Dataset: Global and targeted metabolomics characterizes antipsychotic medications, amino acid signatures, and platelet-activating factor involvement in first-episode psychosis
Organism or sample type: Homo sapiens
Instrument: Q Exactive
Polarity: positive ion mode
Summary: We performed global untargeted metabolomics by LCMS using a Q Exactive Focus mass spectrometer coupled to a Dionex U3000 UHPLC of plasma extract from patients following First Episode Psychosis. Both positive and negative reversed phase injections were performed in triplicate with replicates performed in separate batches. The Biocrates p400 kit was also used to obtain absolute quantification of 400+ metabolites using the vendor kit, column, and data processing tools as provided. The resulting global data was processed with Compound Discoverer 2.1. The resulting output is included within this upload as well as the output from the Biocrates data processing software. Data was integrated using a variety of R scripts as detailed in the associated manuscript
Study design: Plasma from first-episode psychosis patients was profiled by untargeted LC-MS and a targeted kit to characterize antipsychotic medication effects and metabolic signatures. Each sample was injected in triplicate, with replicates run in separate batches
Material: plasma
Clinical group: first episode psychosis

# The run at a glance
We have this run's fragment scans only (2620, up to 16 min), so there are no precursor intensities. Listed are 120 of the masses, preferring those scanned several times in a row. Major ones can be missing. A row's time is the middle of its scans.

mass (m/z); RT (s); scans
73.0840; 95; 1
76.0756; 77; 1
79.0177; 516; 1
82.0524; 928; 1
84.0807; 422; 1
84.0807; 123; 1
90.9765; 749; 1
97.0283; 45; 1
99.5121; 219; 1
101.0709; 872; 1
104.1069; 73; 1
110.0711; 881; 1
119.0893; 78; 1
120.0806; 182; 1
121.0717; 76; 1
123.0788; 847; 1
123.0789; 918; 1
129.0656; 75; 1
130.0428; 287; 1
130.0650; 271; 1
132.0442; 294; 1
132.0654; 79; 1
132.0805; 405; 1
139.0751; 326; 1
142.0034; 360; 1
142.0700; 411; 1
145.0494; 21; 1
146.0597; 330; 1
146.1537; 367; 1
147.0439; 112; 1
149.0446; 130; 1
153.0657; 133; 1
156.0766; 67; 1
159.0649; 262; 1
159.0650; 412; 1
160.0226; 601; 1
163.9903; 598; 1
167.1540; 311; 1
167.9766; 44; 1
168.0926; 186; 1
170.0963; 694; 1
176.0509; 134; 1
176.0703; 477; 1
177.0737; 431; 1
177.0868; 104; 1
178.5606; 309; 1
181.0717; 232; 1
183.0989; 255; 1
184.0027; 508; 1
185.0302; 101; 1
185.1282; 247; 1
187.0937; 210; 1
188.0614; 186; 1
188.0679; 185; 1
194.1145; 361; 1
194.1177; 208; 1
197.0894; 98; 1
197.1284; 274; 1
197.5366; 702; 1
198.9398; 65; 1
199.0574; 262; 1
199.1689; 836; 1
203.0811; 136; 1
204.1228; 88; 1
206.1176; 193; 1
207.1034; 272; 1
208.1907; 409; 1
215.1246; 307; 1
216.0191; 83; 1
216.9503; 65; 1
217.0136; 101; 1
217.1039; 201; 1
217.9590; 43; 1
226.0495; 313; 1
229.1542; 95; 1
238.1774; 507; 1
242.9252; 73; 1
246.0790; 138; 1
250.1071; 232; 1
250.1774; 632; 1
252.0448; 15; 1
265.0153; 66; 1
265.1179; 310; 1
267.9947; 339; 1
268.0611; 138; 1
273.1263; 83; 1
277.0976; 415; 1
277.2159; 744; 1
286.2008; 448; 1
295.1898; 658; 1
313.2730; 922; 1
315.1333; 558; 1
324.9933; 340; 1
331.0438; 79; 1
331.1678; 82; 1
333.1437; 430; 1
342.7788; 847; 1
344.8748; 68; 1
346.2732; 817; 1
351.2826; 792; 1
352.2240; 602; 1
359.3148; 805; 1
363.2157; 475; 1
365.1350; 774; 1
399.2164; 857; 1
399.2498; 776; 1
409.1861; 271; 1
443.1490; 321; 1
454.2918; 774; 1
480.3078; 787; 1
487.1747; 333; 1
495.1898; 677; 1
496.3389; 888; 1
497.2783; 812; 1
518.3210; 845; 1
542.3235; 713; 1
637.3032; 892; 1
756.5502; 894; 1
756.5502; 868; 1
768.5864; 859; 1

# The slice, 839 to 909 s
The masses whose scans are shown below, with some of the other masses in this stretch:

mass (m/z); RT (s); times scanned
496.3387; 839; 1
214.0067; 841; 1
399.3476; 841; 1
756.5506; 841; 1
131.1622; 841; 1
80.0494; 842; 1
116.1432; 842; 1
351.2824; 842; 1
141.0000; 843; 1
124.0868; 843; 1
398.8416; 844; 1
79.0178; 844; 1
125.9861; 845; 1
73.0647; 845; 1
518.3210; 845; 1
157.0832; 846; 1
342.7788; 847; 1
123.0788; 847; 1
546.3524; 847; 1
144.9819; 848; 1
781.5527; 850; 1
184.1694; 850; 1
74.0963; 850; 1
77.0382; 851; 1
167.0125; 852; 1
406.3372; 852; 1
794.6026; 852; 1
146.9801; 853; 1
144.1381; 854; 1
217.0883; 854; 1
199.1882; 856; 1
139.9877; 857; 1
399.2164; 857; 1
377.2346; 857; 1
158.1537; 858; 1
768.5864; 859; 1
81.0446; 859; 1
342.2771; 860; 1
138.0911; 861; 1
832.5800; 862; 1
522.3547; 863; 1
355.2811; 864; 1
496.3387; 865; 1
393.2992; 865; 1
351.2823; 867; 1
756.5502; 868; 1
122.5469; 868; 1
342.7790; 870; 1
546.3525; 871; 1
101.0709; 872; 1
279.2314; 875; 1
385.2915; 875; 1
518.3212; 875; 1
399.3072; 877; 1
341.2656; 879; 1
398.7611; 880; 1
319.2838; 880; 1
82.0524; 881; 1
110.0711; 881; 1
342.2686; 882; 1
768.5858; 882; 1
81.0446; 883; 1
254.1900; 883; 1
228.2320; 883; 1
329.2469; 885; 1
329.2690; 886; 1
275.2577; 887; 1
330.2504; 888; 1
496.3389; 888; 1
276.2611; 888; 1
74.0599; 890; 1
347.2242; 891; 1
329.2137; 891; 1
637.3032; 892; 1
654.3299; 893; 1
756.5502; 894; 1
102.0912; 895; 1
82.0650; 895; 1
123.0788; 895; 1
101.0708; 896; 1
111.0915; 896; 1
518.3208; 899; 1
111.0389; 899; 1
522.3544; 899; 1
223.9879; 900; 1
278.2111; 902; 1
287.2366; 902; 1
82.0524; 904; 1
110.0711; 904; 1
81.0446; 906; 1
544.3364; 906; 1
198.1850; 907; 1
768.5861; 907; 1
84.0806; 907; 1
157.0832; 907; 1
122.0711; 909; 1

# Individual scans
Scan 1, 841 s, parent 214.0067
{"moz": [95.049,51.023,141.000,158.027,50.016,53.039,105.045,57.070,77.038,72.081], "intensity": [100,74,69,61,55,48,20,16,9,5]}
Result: Formula: undetermined. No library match.

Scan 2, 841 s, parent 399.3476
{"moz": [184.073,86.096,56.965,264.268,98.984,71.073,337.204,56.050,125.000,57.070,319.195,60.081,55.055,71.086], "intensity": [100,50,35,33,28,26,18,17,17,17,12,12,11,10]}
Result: By mass alone: 86.096 C5H12N+, 71.086 C5H11+, 60.081 C3H10N+, 57.070 C4H9+, 56.050 C3H6N+, 55.055 C4H7+. Formula: undetermined. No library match.

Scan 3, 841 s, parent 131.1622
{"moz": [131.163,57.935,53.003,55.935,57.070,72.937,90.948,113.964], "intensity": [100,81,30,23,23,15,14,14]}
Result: Likely inorganic or metal-containing ion. A better scan would help confirm this. (p = 0.78)

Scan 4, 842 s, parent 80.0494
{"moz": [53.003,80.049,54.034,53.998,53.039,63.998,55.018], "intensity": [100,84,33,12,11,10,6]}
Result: The ion is C5H6N+. A better scan would help confirm this.

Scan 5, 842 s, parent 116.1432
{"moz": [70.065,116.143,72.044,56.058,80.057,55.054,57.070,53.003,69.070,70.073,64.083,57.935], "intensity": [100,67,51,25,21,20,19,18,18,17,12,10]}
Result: Best ion formula, uncertain: C7H18N+. A better scan would help confirm this.

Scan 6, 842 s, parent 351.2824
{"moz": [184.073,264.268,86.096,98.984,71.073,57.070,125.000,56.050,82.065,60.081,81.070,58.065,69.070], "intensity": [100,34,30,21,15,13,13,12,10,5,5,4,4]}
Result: By mass alone: 86.096 C5H12N+, 82.065 C5H8N+, 60.081 C3H10N+, 57.070 C4H9+, 56.050 C3H6N+. Formula: undetermined. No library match.

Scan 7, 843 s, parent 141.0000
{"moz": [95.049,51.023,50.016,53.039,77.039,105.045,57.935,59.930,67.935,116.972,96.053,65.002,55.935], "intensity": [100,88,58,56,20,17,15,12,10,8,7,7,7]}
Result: The ion is C6H5O2S+. (p = 0.99). Class: Benzene and substituted derivatives.
Peak formulas, by exact mass: 77.039 C6H5+ (loss of O2S) | 65.002 C4HO+ (loss of C2H4OS) | 53.039 C4H5+ (loss of C2O2S) | 51.023 C4H3+ (loss of C2H2O2S) | 50.016 C4H2+•

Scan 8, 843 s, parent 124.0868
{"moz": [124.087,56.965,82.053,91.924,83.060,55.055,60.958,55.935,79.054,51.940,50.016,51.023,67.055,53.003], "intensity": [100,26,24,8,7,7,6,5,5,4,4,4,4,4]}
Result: Best ion formula, uncertain: C6H10N3+.

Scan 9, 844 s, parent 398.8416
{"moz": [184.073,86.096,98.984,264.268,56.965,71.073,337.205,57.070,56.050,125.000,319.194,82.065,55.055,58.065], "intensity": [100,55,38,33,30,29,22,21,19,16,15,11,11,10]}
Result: By mass alone: 86.096 C5H12N+, 82.065 C5H8N+, 58.065 C3H8N+, 57.070 C4H9+, 56.050 C3H6N+, 55.055 C4H7+. Formula: undetermined. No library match.

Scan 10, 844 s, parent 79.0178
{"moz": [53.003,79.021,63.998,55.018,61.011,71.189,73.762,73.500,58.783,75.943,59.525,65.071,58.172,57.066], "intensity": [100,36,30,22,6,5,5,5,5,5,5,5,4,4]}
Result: Best ion formula, uncertain: C5H3O+. A better scan would help confirm this. (p = 0.71).
Peak formulas, by exact mass: 53.003 C3HO+ (loss of C2H2)

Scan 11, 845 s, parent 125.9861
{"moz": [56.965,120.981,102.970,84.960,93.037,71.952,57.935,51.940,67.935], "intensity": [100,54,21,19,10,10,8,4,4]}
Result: Likely inorganic or metal-containing ion. (p = 0.80)

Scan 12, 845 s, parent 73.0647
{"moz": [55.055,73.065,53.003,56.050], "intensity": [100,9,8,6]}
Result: C4H9O+; most likely C4H8O as [M+H]+. No structure assigned. (p = 0.97).
Structure candidates for C4H8O [M+H]+, most likely first: Butanone, CCC(C)=O: 0.23 | 2-methylpropanal, CC(C)C=O: 0.13 | Tetrahydrofuran, C1CCOC1: 0.07 | 3-Buten-1-ol, C=CCCO: 0.06 | Cyclobutanol, OC1CCC1: 0.03 | not listed: 0.48
Peak formulas, by exact mass: 73.065 precursor | 55.055 C4H7+ (loss of H2O)

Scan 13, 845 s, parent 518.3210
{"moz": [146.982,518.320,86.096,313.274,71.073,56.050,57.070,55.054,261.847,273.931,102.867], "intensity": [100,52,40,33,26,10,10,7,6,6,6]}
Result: Likely the lipid LPC 16:0 (C24H50NO7P, [M+Na]+). (p = 0.81).
Peak formulas, by exact mass: 518.320 precursor | 313.274 C19H37O3+ | 146.982 C2H5NaO4P+ | 86.096 C5H12N+ | 57.070 C4H9+ | 56.050 C3H6N+ | 55.054 C4H7+

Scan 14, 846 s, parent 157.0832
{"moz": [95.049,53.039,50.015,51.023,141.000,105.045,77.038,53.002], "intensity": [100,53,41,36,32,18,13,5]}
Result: Candidate ion formulas, none certain: C6H14NaO3+, score 0.12. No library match.

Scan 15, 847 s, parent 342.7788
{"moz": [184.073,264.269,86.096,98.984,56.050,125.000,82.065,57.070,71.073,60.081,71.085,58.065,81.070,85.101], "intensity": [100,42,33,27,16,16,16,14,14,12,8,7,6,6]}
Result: By mass alone: 86.096 C5H12N+, 85.101 C6H13+, 82.065 C5H8N+, 81.070 C6H9+, 71.085 C5H11+, 60.081 C3H10N+, 58.065 C3H8N+, 57.070 C4H9+, 56.050 C3H6N+. Formula: undetermined. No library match.

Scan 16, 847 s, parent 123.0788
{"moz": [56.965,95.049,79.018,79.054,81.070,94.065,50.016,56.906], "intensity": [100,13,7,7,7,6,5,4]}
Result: By mass alone: 95.049 C6H7O+, 94.065 C6H8N+, 81.070 C6H9+, 79.054 C6H7+, 79.018 C5H3O+. Formula: undetermined. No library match.

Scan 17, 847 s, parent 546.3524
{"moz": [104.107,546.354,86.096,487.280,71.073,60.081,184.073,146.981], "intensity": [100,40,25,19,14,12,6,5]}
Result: C26H54NNaO7P+; most likely C26H54NO7P as [M+Na]+. No structure assigned. (p = 0.98). Class: Glycerophospholipids.
Peak formulas, by exact mass: 546.354 precursor | 487.280 C23H45NaO7P+ (loss of C3H9N) | 146.981 C2H5NaO4P+ | 104.107 C5H14NO+ | 86.096 C5H12N+ | 60.081 C3H10N+

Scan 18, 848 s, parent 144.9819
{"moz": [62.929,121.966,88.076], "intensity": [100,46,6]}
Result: Likely inorganic or metal-containing ion. (p = 0.80)

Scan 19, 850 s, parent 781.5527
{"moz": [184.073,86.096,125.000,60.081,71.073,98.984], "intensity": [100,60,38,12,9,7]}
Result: By mass alone: 86.096 C5H12N+, 60.081 C3H10N+. Formula: undetermined. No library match.

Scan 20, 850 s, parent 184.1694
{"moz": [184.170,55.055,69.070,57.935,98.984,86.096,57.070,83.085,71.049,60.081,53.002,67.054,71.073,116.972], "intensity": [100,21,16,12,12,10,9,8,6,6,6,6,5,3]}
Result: The ion is C11H22NO+. A better scan would help confirm this. (p = 0.97).
Peak formulas, by exact mass: 184.170 precursor | 86.096 C5H12N+ (loss of C6H10O) | 83.085 C6H11+ | 71.049 C4H7O+ | 69.070 C5H9+ | 67.054 C5H7+ | 60.081 C3H10N+ | 57.070 C4H9+ | 55.055 C4H7+ | 53.002 C3HO+

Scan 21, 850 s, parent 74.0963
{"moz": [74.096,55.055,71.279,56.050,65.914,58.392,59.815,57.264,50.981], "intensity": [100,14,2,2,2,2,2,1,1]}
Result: The ion is C4H12N+.

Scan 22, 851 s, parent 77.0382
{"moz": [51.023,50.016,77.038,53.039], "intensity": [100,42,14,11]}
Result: Best ion formula, uncertain: C6H5+. (p = 0.67).
Structure candidates for C6H6O [M+H-H2O]+, most likely first: Phenol, Oc1ccccc1: 0.39 | not listed: 0.61
Peak formulas, by exact mass: 77.038 precursor | 51.023 C4H3+ (loss of C2H2) | 50.016 C4H2+•

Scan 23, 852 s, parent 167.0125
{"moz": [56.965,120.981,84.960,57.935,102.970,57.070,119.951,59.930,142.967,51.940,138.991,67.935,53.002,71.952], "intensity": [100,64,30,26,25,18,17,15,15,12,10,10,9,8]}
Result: Likely inorganic or metal-containing ion. (p = 0.80)

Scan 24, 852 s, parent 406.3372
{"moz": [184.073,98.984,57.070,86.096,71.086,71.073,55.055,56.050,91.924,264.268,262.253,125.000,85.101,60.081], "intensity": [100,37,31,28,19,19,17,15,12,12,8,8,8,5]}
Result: By mass alone: 86.096 C5H12N+, 85.101 C6H13+, 71.086 C5H11+, 57.070 C4H9+, 56.050 C3H6N+, 55.055 C4H7+. Formula: undetermined. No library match.

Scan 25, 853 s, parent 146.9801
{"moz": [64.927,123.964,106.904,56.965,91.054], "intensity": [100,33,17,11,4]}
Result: Likely inorganic or metal-containing ion. (p = 0.80)

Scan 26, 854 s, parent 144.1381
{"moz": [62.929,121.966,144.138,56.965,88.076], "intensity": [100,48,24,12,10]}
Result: The ion is C8H18NO+. Some main peaks are unassigned, so the spectrum may be mixed.

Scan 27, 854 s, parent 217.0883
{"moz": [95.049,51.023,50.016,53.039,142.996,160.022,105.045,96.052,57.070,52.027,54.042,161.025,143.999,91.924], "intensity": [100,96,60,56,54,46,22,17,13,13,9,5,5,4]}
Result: By mass alone: 95.049 C6H7O+, 57.070 C4H9+, 53.039 C4H5+, 51.023 C4H3+. Candidate ion formulas, none certain: C10H17O3S+, score 0.17. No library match.

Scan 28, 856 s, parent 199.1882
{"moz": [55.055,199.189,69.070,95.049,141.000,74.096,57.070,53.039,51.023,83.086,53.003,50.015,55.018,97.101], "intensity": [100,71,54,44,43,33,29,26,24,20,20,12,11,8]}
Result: C12H24NO+; most likely C12H23NO as [M+H]+. No structure assigned. What was isolated is the M+1 isotope of that ion. (p = 0.92)

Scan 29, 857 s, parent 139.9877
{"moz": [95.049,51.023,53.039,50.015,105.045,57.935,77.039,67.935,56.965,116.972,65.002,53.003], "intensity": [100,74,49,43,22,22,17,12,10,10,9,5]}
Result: Formula: undetermined. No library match.

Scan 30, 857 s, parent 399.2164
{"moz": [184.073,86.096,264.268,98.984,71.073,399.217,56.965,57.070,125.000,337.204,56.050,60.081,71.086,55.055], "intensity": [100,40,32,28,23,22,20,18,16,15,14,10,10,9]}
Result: By mass alone: 86.096 C5H12N+, 71.086 C5H11+, 60.081 C3H10N+, 57.070 C4H9+, 56.050 C3H6N+, 55.055 C4H7+. Formula: undetermined. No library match.

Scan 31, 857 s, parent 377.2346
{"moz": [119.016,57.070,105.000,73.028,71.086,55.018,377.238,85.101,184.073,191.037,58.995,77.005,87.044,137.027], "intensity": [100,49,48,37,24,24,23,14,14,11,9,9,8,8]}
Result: C19H37O5S+; most likely C19H36O5S as [M+H]+. No structure assigned. (p = 0.89). Class: Carboxylic acids and derivatives.
Peak formulas, by exact mass: 377.238 precursor | 191.037 C7H11O4S+ | 137.027 C4H9O3S+ | 119.016 C4H7O2S+ | 105.000 C3H5O2S+ | 87.044 C4H7O2+ | 85.101 C6H13+ | 77.005 C2H5OS+ | 73.028 C3H5O2+ | 71.086 C5H11+ | 58.995 C2H3S+ | 57.070 C4H9+ | 55.018 C3H3O+

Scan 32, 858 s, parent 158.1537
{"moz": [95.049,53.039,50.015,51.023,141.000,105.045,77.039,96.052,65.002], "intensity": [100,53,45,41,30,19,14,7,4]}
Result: Formula: undetermined. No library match.

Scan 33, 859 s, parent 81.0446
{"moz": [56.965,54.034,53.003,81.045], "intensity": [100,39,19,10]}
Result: Best ion formula, uncertain: C4H5N2+. Some main peaks are unassigned, so the spectrum may be mixed.

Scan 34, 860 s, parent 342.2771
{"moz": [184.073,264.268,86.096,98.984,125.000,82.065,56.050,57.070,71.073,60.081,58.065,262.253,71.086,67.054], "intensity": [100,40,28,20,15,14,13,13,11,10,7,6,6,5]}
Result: By mass alone: 86.096 C5H12N+, 82.065 C5H8N+, 71.086 C5H11+, 67.054 C5H7+, 60.081 C3H10N+, 58.065 C3H8N+, 57.070 C4H9+, 56.050 C3H6N+. Formula: undetermined. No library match.

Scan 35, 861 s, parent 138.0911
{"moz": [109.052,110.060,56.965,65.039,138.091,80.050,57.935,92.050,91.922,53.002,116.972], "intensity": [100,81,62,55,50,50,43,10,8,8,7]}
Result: Tentatively o-phenetidine, CCOc1ccccc1N (C8H11NO, [M+H]+). (p = 0.50). Class: Phenol ethers.
Structure candidates for C8H11NO [M+H]+, most likely first: o-phenetidine, CCOc1ccccc1N: 0.50 | p-phenetidine, CCOc1ccc(N)cc1: 0.11 | not listed: 0.39
Peak formulas, by exact mass: 138.091 precursor | 110.060 C6H8NO+ (loss of C2H4) | 109.052 C6H7NO+• | 92.050 C6H6N+ (loss of C2H6O) | 80.050 C5H6N+ (loss of C3H6O) | 65.039 C5H5+ (loss of C3H7NO) | 53.002 C3HO+ (loss of C5H11N)

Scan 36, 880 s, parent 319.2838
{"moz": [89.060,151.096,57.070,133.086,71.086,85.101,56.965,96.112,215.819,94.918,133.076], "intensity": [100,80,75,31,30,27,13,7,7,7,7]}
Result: C18H38O4, seen as [M+H]+. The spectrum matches Triethylene Glycol Monododecyl Ether, CCCCCCCCCCCCOCCOCCOCCO (MSI level 2). Chain, branch and double-bond positions are not determined.
Peak formulas, by exact mass: 151.096 C6H15O4+ | 85.101 C6H13+ | 71.086 C5H11+ | 57.070 C4H9+

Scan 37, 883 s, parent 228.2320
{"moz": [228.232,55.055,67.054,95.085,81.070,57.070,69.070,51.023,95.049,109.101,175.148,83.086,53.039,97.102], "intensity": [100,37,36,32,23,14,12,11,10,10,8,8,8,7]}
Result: The ion is C14H30NO+. (p = 1.00).
Peak formulas, by exact mass: 228.232 precursor | 109.101 C8H13+ | 97.102 C7H13+ | 95.085 C7H11+ | 83.086 C6H11+ | 81.070 C6H9+ | 69.070 C5H9+ | 67.054 C5H7+ | 57.070 C4H9+ | 55.055 C4H7+ | 53.039 C4H5+ | 51.023 C4H3+

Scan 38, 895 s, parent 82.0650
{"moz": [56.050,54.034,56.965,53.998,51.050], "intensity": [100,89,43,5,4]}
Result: The ion is C5H8N+. (p = 0.94).
Structure candidates for C5H9NO [M+H-H2O]+, most likely first: Butyl isocyanate, CCCCN=C=O: 0.25 | not listed: 0.75
Peak formulas, by exact mass: 56.050 C3H6N+ (loss of C2H2) | 54.034 C3H4N+ (loss of C2H4)

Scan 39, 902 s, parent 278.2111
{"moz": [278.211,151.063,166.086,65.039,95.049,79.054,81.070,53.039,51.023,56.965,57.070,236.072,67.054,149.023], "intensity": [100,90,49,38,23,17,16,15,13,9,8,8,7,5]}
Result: C17H27NO2, seen as [M+H]+; assigned to 2-Ethylhexyl 4-(dimethylamino)benzoate, CCCCC(CC)COC(=O)c1ccc(N(C)C)cc1. (p = 0.90). Class: Benzene and substituted derivatives.
Structure candidates for C17H27NO2 [M+H]+, most likely first: 2-Ethylhexyl 4-(dimethylamino)benzoate, CCCCC(CC)COC(=O)c1ccc(N(C)C)cc1: 0.90 | not listed: 0.10
Peak formulas, by exact mass: 278.211 precursor | 166.086 C9H12NO2+ | 151.063 C8H9NO2+• | 95.049 C6H7O+ | 81.070 C6H9+ | 79.054 C6H7+ | 67.054 C5H7+ | 65.039 C5H5+ | 57.070 C4H9+ | 53.039 C4H5+ | 51.023 C4H3+

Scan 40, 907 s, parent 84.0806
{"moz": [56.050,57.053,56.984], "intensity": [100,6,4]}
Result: C5H10N+; most likely C5H9N as [M+H]+. No structure assigned. (p = 0.94).
Structure candidates for C5H9N [M+H]+, most likely first: Pentanenitrile, CCCCC#N: 0.31 | 2-Methylbutyronitrile, CCC(C)C#N: 0.06 | not listed: 0.63
Peak formulas, by exact mass: 56.050 C3H6N+ (loss of C2H4)

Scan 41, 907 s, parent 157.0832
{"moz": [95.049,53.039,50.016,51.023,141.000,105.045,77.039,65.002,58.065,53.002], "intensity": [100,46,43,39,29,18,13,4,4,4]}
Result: Candidate ion formulas, none certain: C6H14NaO3+, score 0.11. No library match.

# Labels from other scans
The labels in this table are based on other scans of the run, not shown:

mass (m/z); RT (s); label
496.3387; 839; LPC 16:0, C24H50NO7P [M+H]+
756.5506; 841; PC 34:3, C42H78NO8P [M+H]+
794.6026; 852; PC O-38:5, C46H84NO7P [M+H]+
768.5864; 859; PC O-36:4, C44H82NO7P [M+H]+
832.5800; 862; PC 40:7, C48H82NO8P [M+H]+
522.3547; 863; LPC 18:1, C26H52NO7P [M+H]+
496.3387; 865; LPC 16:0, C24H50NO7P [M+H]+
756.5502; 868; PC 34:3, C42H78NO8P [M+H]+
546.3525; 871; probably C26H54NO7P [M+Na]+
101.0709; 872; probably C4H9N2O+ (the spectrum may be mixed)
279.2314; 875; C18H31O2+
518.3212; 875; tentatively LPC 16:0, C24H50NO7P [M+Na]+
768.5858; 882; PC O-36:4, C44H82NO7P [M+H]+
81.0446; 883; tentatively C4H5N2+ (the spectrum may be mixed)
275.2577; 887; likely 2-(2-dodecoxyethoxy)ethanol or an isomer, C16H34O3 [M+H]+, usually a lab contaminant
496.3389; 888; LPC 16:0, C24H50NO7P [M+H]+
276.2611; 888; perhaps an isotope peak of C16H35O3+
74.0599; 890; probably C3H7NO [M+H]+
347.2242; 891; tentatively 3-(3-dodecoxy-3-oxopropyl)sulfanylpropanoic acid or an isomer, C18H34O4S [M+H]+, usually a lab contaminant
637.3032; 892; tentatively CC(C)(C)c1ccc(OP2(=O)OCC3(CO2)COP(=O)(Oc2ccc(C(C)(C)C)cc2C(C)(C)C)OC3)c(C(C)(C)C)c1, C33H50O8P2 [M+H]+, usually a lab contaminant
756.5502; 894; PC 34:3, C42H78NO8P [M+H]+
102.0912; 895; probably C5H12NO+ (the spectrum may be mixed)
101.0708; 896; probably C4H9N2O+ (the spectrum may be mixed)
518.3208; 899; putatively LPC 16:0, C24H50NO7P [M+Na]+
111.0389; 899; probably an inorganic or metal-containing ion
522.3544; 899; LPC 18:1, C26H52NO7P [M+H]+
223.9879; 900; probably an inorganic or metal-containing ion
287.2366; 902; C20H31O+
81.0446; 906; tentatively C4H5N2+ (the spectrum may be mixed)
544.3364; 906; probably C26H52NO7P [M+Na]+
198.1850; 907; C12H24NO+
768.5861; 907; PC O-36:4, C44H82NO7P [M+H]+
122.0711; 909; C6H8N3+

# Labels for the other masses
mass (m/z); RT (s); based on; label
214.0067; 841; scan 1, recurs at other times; unassigned (perhaps background, or a peak's tail)
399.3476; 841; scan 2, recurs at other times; unassigned (perhaps background, or a peak's tail)
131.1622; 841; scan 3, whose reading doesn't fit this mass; unassigned
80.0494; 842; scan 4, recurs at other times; probably C5H6N+ (perhaps background, or a peak's tail)
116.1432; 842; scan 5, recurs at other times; tentatively C7H18N+ (perhaps background, or a peak's tail)
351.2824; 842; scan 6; unassigned
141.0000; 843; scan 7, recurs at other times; C6H5O2S+ (perhaps background, or a peak's tail)
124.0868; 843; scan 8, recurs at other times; tentatively C6H10N3+ (perhaps background, or a peak's tail)
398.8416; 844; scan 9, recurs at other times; unassigned (perhaps background, or a peak's tail)
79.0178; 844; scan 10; tentatively C5H3O+
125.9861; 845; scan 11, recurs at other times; probably an inorganic or metal-containing ion (perhaps background, or a peak's tail)
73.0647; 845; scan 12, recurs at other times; probably C4H8O [M+H]+ (perhaps background, or a peak's tail)
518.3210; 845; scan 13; likely LPC 16:0, C24H50NO7P [M+Na]+
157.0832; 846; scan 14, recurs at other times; unassigned (perhaps background, or a peak's tail)
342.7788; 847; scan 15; unassigned
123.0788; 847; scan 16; unassigned
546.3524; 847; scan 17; probably C26H54NO7P [M+Na]+
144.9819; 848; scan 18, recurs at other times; probably an inorganic or metal-containing ion (perhaps background, or a peak's tail)
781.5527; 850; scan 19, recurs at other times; unassigned (perhaps background, or a peak's tail)
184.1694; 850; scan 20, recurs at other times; probably C11H22NO+ (perhaps background, or a peak's tail)
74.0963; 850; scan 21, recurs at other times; probably C4H12N+ (perhaps background, or a peak's tail)
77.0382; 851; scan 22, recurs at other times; tentatively C6H5+ (perhaps background, or a peak's tail)
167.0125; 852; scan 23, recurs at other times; probably an inorganic or metal-containing ion (perhaps background, or a peak's tail)
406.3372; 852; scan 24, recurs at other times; unassigned (perhaps background, or a peak's tail)
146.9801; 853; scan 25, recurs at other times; probably an inorganic or metal-containing ion (perhaps background, or a peak's tail)
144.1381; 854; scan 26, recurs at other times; probably C8H18NO+ (the spectrum may be mixed) (perhaps background, or a peak's tail)
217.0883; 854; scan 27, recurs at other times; unassigned (perhaps background, or a peak's tail)
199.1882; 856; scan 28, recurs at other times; perhaps an isotope peak of C12H24NO+ (perhaps background, or a peak's tail)
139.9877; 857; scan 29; unassigned
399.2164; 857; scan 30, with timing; probably [M+Na]+ of the molecule that gives 377.2346 (C19H36O5S)
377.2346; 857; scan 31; probably C19H36O5S [M+H]+
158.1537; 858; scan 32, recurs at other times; unassigned (perhaps background, or a peak's tail)
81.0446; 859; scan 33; tentatively C4H5N2+ (the spectrum may be mixed)
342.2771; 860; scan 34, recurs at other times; unassigned (perhaps background, or a peak's tail)
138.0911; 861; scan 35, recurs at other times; tentatively o-phenetidine, C8H11NO [M+H]+ (perhaps background, or a peak's tail)
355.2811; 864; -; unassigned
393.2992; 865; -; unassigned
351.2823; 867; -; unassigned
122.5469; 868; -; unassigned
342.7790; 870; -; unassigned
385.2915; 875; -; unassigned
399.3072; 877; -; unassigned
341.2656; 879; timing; probably [M+Na]+ of the molecule that gives 319.2838 (putatively Triethylene Glycol Monododecyl Ether or an isomer), usually a lab contaminant
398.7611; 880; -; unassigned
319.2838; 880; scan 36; putatively Triethylene Glycol Monododecyl Ether or an isomer, C18H38O4 [M+H]+, usually a lab contaminant
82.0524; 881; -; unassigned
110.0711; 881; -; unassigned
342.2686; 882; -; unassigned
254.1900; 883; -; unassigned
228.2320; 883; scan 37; C14H30NO+
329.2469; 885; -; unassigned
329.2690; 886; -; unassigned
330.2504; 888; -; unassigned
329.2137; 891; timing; probably [M+H-H2O]+ of the molecule that gives 347.2242 (C18H34O4S), usually a lab contaminant
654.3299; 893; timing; probably [M+NH4]+ of the molecule that gives 637.3032 (C33H50O8P2), usually a lab contaminant
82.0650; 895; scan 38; C5H8N+
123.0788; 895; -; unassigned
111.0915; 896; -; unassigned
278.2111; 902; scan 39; 2-Ethylhexyl 4-(dimethylamino)benzoate, C17H27NO2 [M+H]+
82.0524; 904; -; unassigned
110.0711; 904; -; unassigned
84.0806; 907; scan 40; probably C5H9N [M+H]+
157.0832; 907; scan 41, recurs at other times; unassigned (perhaps background, or a peak's tail)

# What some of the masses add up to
- At 857 s, 2 masses probably come from one molecule, C19H36O5S: 377.2346 [M+H]+ and 399.2164 [M+Na]+.
- At 880 s, 2 masses probably come from one molecule, putatively Triethylene Glycol Monododecyl Ether or an isomer (C18H38O4), usually a lab contaminant: 319.2838 [M+H]+ and 341.2656 [M+Na]+.
- At 891 s, 2 masses probably come from one molecule, tentatively 3-(3-dodecoxy-3-oxopropyl)sulfanylpropanoic acid or an isomer (C18H34O4S), usually a lab contaminant: 347.2242 [M+H]+ and 329.2137 [M+H-H2O]+.
- At 892 s, 2 masses probably come from one molecule, tentatively CC(C)(C)c1ccc(OP2(=O)OCC3(CO2)COP(=O)(Oc2ccc(C(C)(C)C)cc2C(C)(C)C)OC3)c(C(C)(C)C)c1 (C33H50O8P2), usually a lab contaminant: 637.3032 [M+H]+ and 654.3299 [M+NH4]+.